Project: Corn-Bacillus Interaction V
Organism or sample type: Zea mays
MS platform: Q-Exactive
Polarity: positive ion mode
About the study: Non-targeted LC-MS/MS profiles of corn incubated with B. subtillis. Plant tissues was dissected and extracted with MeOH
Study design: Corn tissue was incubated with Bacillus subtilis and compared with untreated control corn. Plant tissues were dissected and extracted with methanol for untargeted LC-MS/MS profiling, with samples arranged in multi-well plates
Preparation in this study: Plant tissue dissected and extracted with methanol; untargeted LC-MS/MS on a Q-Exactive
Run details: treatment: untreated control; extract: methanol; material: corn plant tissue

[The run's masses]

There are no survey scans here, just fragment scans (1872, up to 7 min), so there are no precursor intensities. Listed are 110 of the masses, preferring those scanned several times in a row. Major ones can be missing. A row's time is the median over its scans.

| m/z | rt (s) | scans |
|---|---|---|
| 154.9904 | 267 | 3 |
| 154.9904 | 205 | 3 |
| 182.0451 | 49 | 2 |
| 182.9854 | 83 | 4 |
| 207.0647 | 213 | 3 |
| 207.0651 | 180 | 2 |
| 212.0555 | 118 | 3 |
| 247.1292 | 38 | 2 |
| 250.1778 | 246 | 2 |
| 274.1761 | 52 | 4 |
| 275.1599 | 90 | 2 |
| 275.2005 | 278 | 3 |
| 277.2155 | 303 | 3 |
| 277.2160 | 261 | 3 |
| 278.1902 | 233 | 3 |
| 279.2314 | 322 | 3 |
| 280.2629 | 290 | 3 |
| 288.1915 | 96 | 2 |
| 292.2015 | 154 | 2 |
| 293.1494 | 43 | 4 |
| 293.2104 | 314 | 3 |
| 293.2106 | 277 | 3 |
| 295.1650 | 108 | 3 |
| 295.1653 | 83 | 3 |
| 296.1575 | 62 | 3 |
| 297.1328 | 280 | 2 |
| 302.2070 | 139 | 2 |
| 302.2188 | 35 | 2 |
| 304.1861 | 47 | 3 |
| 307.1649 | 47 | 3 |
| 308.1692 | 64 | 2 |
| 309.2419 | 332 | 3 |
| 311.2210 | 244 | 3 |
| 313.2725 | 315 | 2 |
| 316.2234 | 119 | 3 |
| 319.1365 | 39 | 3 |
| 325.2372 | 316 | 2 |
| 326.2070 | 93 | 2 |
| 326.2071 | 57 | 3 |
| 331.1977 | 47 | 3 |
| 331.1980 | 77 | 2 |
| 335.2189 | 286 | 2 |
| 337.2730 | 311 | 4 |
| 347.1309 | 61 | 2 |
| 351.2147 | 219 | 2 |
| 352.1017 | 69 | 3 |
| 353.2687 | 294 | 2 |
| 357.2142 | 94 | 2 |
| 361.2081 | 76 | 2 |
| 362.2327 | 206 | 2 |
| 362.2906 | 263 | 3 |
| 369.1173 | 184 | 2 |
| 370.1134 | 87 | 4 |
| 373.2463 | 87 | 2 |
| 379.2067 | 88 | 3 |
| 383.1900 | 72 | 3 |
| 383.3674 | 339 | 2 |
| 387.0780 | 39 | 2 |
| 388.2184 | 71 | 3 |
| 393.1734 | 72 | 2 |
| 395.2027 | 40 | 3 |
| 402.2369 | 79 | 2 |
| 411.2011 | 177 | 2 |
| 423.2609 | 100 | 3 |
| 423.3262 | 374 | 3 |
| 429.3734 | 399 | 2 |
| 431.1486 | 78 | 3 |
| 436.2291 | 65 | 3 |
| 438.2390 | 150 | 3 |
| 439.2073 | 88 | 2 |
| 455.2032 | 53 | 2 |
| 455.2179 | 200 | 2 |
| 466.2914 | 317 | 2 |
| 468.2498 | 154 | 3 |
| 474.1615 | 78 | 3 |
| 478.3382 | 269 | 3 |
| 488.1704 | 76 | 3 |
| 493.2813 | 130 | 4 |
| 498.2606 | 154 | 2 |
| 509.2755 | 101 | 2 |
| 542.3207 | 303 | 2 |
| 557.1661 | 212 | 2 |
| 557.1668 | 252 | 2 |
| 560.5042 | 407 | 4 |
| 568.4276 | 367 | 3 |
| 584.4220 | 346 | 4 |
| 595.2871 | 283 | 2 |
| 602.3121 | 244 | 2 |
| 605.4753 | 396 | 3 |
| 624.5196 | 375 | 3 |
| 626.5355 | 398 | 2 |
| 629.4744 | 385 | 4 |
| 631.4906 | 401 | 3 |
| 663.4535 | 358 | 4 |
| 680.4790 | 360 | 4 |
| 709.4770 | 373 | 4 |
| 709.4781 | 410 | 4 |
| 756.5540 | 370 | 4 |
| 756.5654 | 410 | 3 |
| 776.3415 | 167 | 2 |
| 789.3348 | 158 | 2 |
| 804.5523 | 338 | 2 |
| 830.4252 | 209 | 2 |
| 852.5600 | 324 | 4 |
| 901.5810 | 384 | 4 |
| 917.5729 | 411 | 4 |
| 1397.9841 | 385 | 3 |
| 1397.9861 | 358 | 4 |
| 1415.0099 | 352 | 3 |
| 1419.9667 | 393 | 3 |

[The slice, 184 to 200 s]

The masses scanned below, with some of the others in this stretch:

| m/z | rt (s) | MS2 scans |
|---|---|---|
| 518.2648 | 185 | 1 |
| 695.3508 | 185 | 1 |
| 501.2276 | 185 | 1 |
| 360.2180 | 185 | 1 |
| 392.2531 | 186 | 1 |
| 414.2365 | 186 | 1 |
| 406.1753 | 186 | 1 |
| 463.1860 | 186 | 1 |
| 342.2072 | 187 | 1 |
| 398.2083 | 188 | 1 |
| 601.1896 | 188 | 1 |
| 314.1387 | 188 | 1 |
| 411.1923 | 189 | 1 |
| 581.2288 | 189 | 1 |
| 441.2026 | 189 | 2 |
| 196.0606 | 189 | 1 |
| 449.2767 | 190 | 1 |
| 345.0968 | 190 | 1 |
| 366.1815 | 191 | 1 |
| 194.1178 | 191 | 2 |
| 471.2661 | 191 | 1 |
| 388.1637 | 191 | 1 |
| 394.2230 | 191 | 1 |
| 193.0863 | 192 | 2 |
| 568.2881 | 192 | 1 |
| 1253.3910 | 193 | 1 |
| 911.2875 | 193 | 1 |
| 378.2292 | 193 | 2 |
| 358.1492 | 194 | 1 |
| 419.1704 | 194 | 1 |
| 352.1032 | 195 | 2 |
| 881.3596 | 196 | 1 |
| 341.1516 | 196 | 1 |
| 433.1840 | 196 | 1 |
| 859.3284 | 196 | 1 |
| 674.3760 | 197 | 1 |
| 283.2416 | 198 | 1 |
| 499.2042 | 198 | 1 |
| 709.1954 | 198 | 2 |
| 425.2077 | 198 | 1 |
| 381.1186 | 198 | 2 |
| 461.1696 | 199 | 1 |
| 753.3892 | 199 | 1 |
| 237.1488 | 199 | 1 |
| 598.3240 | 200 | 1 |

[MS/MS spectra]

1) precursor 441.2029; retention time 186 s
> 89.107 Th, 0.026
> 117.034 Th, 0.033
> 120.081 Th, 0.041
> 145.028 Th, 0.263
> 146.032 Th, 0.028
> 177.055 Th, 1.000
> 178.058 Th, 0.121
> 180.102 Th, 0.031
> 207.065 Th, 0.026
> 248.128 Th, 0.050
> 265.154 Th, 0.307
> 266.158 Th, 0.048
[M+H]+, C24H28N2O6, COc1cc(C=CC(=O)NCCCCNC(=O)C=Cc2ccc(O)c(OC)c2)ccc1O, Diferuloyl putrescine [level 2].
Peaks: 117.034 C8H5O+; 145.028 C9H5O2+; 177.055 C10H9O3+ feruloyl acylium; 248.128 C14H18NO3+ (piece *CCCCNC(=O)C=Cc1ccc(O)c(OC)c1); 265.154 C14H21N2O3+ (piece *NCCCCNC(=O)C=Cc1ccc(O)c(OC)c1)

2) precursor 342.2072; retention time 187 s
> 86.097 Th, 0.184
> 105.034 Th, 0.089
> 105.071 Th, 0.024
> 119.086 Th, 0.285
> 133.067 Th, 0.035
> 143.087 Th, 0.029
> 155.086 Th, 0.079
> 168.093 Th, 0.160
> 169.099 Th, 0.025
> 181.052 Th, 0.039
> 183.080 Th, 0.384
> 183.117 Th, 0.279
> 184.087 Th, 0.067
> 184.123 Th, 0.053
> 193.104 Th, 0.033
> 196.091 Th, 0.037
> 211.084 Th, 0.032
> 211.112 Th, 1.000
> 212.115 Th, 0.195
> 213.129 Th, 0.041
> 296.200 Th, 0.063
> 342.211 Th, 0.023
Best ion formula, uncertain: C21H28NO3+. Confidence 0.67.
Peaks: 86.097 C5H12N+; 105.034 C7H5O+; 119.086 C9H11+; 155.086 C12H11+; 168.093 C13H12+•; 183.080 C13H11O+; 183.117 C14H15+; 211.112 C15H15O+; 213.129 C15H17O+; 296.200 C20H26NO+

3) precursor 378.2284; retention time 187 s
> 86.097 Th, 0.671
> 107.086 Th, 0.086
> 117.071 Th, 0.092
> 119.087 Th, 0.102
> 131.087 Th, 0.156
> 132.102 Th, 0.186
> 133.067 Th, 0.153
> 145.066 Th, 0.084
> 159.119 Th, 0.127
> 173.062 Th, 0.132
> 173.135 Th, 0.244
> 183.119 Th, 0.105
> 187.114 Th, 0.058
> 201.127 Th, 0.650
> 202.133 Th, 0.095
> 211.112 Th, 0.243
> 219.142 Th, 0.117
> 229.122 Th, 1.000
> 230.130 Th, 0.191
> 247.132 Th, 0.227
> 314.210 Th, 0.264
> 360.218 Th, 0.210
C21H32NO5+; most likely C21H31NO5 as [M+H]+. No structure assigned. Confidence 0.94.
Peaks: 86.097 C5H12N+; 107.086 C8H11+; 132.102 C6H14NO2+; 201.127 C14H17O+; 229.122 C15H17O2+; 230.130 C15H18O2+•; 247.132 C15H19O3+; 314.210 C20H28NO2+; 360.218 C21H30NO4+

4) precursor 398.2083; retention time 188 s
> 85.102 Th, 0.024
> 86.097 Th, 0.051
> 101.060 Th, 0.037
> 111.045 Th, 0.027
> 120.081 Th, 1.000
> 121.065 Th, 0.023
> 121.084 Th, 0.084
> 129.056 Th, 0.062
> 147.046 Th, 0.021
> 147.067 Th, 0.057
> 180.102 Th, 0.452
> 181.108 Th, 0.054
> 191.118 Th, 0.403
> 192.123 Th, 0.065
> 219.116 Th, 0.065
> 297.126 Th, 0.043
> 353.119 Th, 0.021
C22H28N3O4+; most likely C22H27N3O4 as [M+H]+. No structure assigned. Confidence 0.98. Likely class: Polypeptides.
Chance of each structure for C22H27N3O4 [M+H]+: COC(=O)C(Cc1ccccc1)NC(=O)C(Cc1ccccc1)NC(=O)C(C)N (in silico): 0.16; COC(=O)C(Cc1ccccc1)NC(=O)C(C)NC(=O)C(N)Cc1ccccc1 (in silico): 0.05; none of these: 0.79
Peaks: 86.097 C5H12N+; 120.081 C8H10N+; 180.102 C10H14NO2+; 191.118 C11H15N2O+; 219.116 C17H15+

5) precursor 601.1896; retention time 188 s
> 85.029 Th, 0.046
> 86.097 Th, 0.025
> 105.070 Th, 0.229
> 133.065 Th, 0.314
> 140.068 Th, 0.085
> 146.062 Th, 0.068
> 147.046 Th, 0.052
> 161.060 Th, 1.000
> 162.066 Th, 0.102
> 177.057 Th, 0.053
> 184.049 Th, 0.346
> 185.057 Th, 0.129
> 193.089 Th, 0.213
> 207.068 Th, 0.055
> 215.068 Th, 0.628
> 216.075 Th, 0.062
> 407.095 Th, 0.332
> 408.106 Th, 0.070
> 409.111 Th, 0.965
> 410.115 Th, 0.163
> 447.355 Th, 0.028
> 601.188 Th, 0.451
C28H34NaO13+; most likely C28H34O13 as [M+Na]+. No structure assigned. Confidence 0.97.
Chance of each structure for C28H34O13 [M+Na]+: COc1cc(C=CCOC2OC(COC(=O)C=Cc3cc(OC)c(O)c(OC)c3)C(O)C(O)C2O)cc(OC)c1O (in silico): 0.15; none of these: 0.85
Peaks: 85.029 C4H5O2+; 105.070 C8H9+; 133.065 C9H9O+; 161.060 C10H9O2+; 184.049 C10H9NaO2+•; 185.057 C10H10NaO2+; 215.068 C11H12NaO3+; 601.188 C28H34NaO13+ precursor

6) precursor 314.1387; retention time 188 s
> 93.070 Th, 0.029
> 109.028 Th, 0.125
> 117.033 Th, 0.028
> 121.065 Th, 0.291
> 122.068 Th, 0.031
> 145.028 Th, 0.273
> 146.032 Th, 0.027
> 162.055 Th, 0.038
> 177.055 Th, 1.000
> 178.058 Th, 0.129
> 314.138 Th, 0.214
[M+H]+ of feruloyltyramine (C18H19NO4); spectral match. COc1cc(C=CC(=O)NCCc2ccc(O)cc2)ccc1O.
Peaks: 93.070 C7H9+; 117.033 C8H5O+; 121.065 C8H9O+ (piece *CCc1ccc(O)cc1); 145.028 C9H5O2+; 177.055 C10H9O3+ feruloyl acylium; 314.138 C18H20NO4+ precursor

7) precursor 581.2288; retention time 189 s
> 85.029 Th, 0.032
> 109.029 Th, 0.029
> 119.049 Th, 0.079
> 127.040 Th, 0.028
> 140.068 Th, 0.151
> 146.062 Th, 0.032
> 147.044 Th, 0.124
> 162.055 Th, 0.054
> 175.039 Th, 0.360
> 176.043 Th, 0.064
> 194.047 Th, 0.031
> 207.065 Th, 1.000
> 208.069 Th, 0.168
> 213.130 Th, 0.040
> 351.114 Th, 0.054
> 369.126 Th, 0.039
Level 4: C32H31F3N2O5 | [M+H]+.
Peaks: 140.068 C5H9F3N+; 147.044 C9H7O2+; 162.055 C9H8NO2+; 175.039 C10H7O3+

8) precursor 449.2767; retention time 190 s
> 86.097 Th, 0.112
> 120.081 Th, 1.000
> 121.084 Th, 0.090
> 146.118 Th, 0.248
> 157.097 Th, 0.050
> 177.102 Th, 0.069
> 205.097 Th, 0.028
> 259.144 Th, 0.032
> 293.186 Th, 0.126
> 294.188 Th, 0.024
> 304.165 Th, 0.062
Best ion formula, uncertain: C23H37N4O5+. Confidence 0.58.
Peaks: 86.097 C5H12N+; 120.081 C8H10N+; 146.118 C7H16NO2+; 157.097 C7H13N2O2+; 177.102 C10H13N2O+; 293.186 C16H25N2O3+; 304.165 C16H22N3O3+

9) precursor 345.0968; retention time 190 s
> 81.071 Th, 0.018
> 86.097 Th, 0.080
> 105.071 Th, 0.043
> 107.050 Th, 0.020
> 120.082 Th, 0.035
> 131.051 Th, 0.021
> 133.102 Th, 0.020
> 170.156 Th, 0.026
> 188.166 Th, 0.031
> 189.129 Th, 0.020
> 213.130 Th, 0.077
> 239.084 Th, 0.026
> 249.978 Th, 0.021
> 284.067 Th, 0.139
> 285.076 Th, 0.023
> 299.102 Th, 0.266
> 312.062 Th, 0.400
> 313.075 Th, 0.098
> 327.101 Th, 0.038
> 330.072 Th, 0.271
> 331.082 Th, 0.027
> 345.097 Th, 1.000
Small ions: 133.102 C10H13+, 107.050 C7H7O+, 105.071 C8H9+, 86.097 C5H12N+. Commonly read as 86.097 (leucine or isoleucine immonium), though other structures fit.

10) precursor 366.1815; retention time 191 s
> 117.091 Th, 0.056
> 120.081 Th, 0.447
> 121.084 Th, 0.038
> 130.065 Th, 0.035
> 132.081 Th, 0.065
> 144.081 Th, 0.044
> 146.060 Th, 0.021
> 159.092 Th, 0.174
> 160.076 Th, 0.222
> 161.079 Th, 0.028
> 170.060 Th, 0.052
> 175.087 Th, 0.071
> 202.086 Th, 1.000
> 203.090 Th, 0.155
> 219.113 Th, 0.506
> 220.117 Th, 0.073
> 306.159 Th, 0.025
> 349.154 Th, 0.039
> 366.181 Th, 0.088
Likely COC(=O)C(Cc1c[nH]c2ccccc12)NC(=O)C(N)Cc1ccccc1 or a close isomer (C21H23N3O3, [M+H]+). Confidence 0.75.
Peaks: 117.091 C6H13O2+; 120.081 C8H10N+; 132.081 C9H10N+; 144.081 C10H10N+; 159.092 C10H11N2+; 160.076 C10H10NO+; 170.060 C11H8NO+; 175.087 C10H11N2O+; 202.086 C12H12NO2+; 219.113 C12H15N2O2+; 366.181 C21H24N3O3+ precursor

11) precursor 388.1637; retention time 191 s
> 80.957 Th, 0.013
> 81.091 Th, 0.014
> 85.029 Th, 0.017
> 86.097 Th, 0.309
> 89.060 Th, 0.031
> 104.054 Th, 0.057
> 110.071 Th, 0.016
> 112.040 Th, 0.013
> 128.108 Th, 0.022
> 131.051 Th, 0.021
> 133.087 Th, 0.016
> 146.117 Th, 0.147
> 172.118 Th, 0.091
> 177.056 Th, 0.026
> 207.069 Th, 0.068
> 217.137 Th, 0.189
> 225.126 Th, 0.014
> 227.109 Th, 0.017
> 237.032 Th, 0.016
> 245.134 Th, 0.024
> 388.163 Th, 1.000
Elutes with scan 10, and the two masses fit one molecule, C21H23N3O3, as [M+H]+ there and [M+Na]+ here. Likely COC(=O)C(Cc1c[nH]c2ccccc12)NC(=O)C(N)Cc1ccccc1 or a close isomer (C21H23N3O3, [M+Na]+). Another ion of the same compound would help confirm this. Confidence 0.70.
Peaks: 85.029 C4H5O2+; 86.097 C5H12N+; 110.071 C5H8N3+; 112.040 C5H6NO2+; 146.117 C7H16NO2+; 207.069 C14H9NO+•; 225.126 C14H18NaO+; 245.134 C19H17+; 388.163 C21H23N3NaO3+ precursor

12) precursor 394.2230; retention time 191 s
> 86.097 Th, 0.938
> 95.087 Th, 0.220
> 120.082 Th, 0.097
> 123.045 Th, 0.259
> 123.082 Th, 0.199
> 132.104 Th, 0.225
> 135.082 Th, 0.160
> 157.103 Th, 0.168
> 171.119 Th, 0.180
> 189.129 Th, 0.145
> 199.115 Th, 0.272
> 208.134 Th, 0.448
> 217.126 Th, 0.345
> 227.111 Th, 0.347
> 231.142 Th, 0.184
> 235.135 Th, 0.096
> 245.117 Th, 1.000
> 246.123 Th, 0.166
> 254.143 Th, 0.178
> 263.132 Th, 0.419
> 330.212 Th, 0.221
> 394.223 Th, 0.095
Small ions: 120.082 C8H10N+, 95.087 C7H11+, 86.097 C5H12N+. Commonly read as 86.097 (leucine or isoleucine immonium), though other structures fit.

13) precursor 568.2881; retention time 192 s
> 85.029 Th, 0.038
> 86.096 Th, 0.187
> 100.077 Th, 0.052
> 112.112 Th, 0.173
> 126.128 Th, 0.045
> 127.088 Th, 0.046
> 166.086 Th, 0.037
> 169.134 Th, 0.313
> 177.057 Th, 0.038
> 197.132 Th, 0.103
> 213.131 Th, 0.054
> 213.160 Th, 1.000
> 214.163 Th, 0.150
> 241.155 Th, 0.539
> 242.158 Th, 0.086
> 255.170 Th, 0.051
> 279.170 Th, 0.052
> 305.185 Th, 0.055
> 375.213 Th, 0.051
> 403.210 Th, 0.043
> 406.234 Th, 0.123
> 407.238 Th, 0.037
Best ion formula, uncertain: C27H42N3O10+. Confidence 0.59.
Peaks: 86.096 C5H12N+; 100.077 C5H10NO+; 112.112 C7H14N+; 126.128 C8H16N+; 169.134 C9H17N2O+; 197.132 C15H17+; 213.160 C11H21N2O2+; 241.155 C12H21N2O3+; 255.170 C13H23N2O3+; 279.170 C15H23N2O3+; 305.185 C17H25N2O3+; 375.213 C17H31N2O7+; 406.234 C21H32N3O5+

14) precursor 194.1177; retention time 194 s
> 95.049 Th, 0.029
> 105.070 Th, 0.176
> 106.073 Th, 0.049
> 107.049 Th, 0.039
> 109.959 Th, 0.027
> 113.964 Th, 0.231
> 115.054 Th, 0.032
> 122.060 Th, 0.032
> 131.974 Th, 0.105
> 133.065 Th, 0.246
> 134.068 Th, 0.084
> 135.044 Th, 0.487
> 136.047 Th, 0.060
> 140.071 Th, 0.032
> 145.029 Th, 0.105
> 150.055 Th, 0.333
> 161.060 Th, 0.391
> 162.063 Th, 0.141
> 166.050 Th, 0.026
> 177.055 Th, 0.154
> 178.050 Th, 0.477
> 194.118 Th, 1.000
Ion formula C11H16NO2+; adduct and structure open.

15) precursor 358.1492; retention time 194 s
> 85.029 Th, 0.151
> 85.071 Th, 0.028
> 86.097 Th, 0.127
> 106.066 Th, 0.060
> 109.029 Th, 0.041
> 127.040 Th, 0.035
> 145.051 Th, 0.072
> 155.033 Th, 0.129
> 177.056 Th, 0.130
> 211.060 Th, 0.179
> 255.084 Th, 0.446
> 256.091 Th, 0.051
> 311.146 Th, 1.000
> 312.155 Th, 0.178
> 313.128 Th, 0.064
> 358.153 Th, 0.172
Formula candidates: C14H25NNaO8+ 0.09. Small ions: 106.066 C7H8N+, 86.097 C5H12N+, 85.029 C4H5O2+.

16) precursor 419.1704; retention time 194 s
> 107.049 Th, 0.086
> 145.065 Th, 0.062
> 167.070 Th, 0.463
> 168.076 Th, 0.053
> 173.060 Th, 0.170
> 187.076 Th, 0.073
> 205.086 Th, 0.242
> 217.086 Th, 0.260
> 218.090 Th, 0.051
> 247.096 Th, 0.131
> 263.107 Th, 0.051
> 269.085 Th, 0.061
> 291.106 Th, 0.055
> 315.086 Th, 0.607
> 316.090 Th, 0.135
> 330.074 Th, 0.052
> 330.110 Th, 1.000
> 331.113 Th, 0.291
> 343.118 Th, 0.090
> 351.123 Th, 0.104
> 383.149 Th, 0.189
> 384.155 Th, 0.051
Likely syringaresinol, COc1cc(C2OCC3C(c4cc(OC)c(O)c(OC)c4)OCC23)cc(OC)c1O or a close isomer (C22H26O8, [M+H]+). Confidence 0.80.
Chance of each structure for C22H26O8 [M+H]+: syringaresinol, COc1cc(C2OCC3C(c4cc(OC)c(O)c(OC)c4)OCC23)cc(OC)c1O: 0.42; none of these: 0.58
Peaks: 107.049 C7H7O+; 145.065 C10H9O+; 167.070 C9H11O3+; 173.060 C11H9O2+; 187.076 C12H11O2+; 205.086 C12H13O3+; 217.086 C13H13O3+; 247.096 C14H15O4+; 291.106 C12H19O8+; 315.086 C17H15O6+; 330.110 C18H18O6+•; 343.118 C19H19O6+; 351.123 C21H19O5+; 383.149 C22H23O6+

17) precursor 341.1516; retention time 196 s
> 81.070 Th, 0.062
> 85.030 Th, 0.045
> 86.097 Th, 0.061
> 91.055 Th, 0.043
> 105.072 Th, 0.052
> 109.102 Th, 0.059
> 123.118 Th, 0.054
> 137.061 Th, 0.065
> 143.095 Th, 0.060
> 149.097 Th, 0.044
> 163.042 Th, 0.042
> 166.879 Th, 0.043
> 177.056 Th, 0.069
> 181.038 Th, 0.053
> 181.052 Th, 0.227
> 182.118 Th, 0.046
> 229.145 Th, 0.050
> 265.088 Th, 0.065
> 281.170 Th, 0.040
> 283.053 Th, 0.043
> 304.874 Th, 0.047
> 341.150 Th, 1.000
C14H26N2NaO4S+; most likely C14H26N2O4S as [M+Na]+. No structure assigned. Another ion of the same compound would help confirm this. Confidence 0.71.
Peaks: 81.070 C6H9+; 85.030 C4H5O2+; 86.097 C5H12N+; 91.055 C7H7+; 109.102 C8H13+; 123.118 C9H15+; 137.061 C8H9O2+; 149.097 C10H13O+; 181.052 C6H13O4S+; 182.118 C10H16NO2+; 229.145 C12H21O4+; 265.088 C12H18NaO3S+; 341.150 C14H26N2NaO4S+ precursor

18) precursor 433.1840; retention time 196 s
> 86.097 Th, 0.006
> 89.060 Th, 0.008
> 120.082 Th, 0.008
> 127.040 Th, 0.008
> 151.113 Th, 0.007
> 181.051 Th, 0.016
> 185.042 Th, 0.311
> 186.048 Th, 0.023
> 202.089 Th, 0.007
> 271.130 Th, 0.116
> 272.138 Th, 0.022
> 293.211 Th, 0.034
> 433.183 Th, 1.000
Best ion formula, uncertain: C21H30NaO8+. Confidence 0.51.
Peaks: 185.042 C6H10NaO5+; 271.130 C15H20NaO3+; 293.211 C18H29O3+; 433.183 C21H30NaO8+ precursor

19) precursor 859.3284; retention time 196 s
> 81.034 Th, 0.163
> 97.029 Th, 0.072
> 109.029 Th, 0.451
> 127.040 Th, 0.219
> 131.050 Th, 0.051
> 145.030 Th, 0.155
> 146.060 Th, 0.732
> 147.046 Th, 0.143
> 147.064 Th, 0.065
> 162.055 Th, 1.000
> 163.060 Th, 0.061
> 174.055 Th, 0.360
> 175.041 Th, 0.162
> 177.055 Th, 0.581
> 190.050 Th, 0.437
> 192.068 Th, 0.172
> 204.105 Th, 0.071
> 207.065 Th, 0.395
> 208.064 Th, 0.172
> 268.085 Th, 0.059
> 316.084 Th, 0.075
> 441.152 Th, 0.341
Small ions: 97.029 C5H5O2+, 81.034 C5H5O+.

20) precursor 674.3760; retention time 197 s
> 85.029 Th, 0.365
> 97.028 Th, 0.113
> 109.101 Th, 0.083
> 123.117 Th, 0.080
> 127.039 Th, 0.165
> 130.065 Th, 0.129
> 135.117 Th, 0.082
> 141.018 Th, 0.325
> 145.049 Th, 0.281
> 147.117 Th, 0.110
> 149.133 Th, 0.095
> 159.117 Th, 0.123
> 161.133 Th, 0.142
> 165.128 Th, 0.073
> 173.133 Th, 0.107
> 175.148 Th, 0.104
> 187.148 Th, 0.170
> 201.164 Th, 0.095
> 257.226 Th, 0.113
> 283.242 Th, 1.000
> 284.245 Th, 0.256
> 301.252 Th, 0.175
C33H56NO13+; most likely C33H52O13 as [M+NH4]+. No structure assigned. Confidence 0.91. Likely class: Steroids and steroid derivatives.
Peaks: 85.029 C4H5O2+; 97.028 C5H5O2+; 109.101 C8H13+; 123.117 C9H15+; 127.039 C6H7O3+; 135.117 C10H15+; 141.018 C6H5O4+; 145.049 C6H9O4+; 147.117 C11H15+; 149.133 C11H17+; 159.117 C12H15+; 161.133 C12H17+; 165.128 C11H17O+; 173.133 C13H17+; 175.148 C13H19+; 187.148 C14H19+; 201.164 C15H21+; 257.226 C19H29+; 283.242 C21H31+; 301.252 C21H33O+

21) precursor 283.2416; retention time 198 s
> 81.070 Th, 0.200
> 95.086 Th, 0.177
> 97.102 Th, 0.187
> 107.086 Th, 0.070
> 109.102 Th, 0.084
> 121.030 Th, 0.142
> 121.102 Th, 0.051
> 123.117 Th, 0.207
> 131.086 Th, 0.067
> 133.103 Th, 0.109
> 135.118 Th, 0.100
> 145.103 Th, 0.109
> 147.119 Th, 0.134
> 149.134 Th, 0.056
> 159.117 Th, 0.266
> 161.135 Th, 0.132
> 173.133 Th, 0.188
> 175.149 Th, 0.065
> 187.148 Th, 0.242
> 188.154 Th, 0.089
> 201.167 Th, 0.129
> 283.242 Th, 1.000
Ion formula C21H31+; adduct and structure open. Confidence 0.95.
Chance of each structure for C21H34O2 [M+H-2H2O]+: C=CC1CCC2C3C(O)CC4CC(O)CCC4(C)C3CCC12C: 0.15; C=CC1CCC2C3CCC4CC(O)CCC4(C)C3CC(O)C12C: 0.09; none of these: 0.76
Peaks: 81.070 C6H9+; 95.086 C7H11+; 97.102 C7H13+; 107.086 C8H11+; 109.102 C8H13+; 121.102 C9H13+; 123.117 C9H15+; 131.086 C10H11+; 159.117 C12H15+; 173.133 C13H17+; 175.149 C13H19+; 187.148 C14H19+; 283.242 C21H31+ precursor

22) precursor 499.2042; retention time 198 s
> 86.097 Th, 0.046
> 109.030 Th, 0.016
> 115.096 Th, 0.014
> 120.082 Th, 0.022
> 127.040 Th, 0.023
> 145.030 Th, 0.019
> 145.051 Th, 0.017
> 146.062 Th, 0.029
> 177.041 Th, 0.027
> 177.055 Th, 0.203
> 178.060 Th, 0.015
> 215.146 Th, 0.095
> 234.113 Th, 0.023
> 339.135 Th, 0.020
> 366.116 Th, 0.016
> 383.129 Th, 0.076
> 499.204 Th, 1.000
Small ions: 127.040 C6H7O3+, 120.082 C8H10N+, 86.097 C5H12N+. Commonly read as 86.097 (leucine or isoleucine immonium), though other structures fit.

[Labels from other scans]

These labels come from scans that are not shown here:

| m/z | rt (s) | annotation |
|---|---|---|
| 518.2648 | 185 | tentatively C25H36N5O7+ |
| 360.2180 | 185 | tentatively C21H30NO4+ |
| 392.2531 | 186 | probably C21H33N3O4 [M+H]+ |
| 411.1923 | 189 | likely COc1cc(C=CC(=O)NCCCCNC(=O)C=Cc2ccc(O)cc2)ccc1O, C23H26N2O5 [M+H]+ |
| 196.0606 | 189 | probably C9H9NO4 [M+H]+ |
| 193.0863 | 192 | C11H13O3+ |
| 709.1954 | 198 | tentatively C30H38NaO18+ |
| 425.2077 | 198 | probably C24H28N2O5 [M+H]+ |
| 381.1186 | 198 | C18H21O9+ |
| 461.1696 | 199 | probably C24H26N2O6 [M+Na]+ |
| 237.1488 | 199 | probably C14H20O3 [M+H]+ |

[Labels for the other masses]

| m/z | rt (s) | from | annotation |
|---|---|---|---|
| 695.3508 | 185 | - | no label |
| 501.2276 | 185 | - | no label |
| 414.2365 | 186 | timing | probably [M+Na]+ of the molecule that gives 392.2531 (C21H33N3O4) |
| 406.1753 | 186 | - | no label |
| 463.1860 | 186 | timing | probably [M+Na]+ of the molecule that gives 441.2026 (putatively Diferuloyl putrescine) |
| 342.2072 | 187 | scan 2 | tentatively C21H28NO3+ |
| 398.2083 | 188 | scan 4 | probably C22H27N3O4 [M+H]+ |
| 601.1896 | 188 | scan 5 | probably C28H34O13 [M+Na]+ |
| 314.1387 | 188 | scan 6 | putatively feruloyltyramine, C18H19NO4 [M+H]+ |
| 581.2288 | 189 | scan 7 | probably C32H31F3N2O5 [M+H]+ |
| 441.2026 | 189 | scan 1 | putatively Diferuloyl putrescine, C24H28N2O6 [M+H]+ |
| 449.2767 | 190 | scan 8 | tentatively C23H37N4O5+ |
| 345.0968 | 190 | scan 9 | no label |
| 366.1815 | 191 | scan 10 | likely COC(=O)C(Cc1c[nH]c2ccccc12)NC(=O)C(N)Cc1ccccc1 or an isomer, C21H23N3O3 [M+H]+ |
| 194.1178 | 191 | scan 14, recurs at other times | probably C11H16NO2+ (perhaps background, or a peak's tail) |
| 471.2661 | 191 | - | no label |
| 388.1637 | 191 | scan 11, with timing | probably [M+Na]+ of the molecule that gives 366.1815 (C21H23N3O3) |
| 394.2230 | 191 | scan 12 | no label |
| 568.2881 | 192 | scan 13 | tentatively C27H42N3O10+ |
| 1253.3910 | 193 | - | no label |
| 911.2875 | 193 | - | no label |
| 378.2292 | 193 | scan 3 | probably C21H31NO5 [M+H]+ |
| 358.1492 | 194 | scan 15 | no label |
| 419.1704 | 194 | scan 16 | likely syringaresinol or an isomer, C22H26O8 [M+H]+ |
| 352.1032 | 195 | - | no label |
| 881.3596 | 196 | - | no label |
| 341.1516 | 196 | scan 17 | probably C14H26N2O4S [M+Na]+ |
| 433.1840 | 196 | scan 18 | tentatively C21H30NaO8+ |
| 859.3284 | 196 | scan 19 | no label |
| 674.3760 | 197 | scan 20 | probably C33H52O13 [M+NH4]+ |
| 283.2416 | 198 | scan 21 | C21H31+ |
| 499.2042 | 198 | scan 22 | no label |
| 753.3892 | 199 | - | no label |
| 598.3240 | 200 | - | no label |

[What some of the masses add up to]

- At 186 s, 2 masses probably come from one molecule, C21H33N3O4: 392.2531 [M+H]+ and 414.2365 [M+Na]+.
- At 189 s, 2 masses probably come from one molecule, putatively Diferuloyl putrescine (C24H28N2O6): 441.2026 [M+H]+ and 463.1860 [M+Na]+.
- At 191 s, 2 masses probably come from one molecule, likely COC(=O)C(Cc1c[nH]c2ccccc12)NC(=O)C(N)Cc1ccccc1 or an isomer (C21H23N3O3): 366.1815 [M+H]+ and 388.1637 [M+Na]+.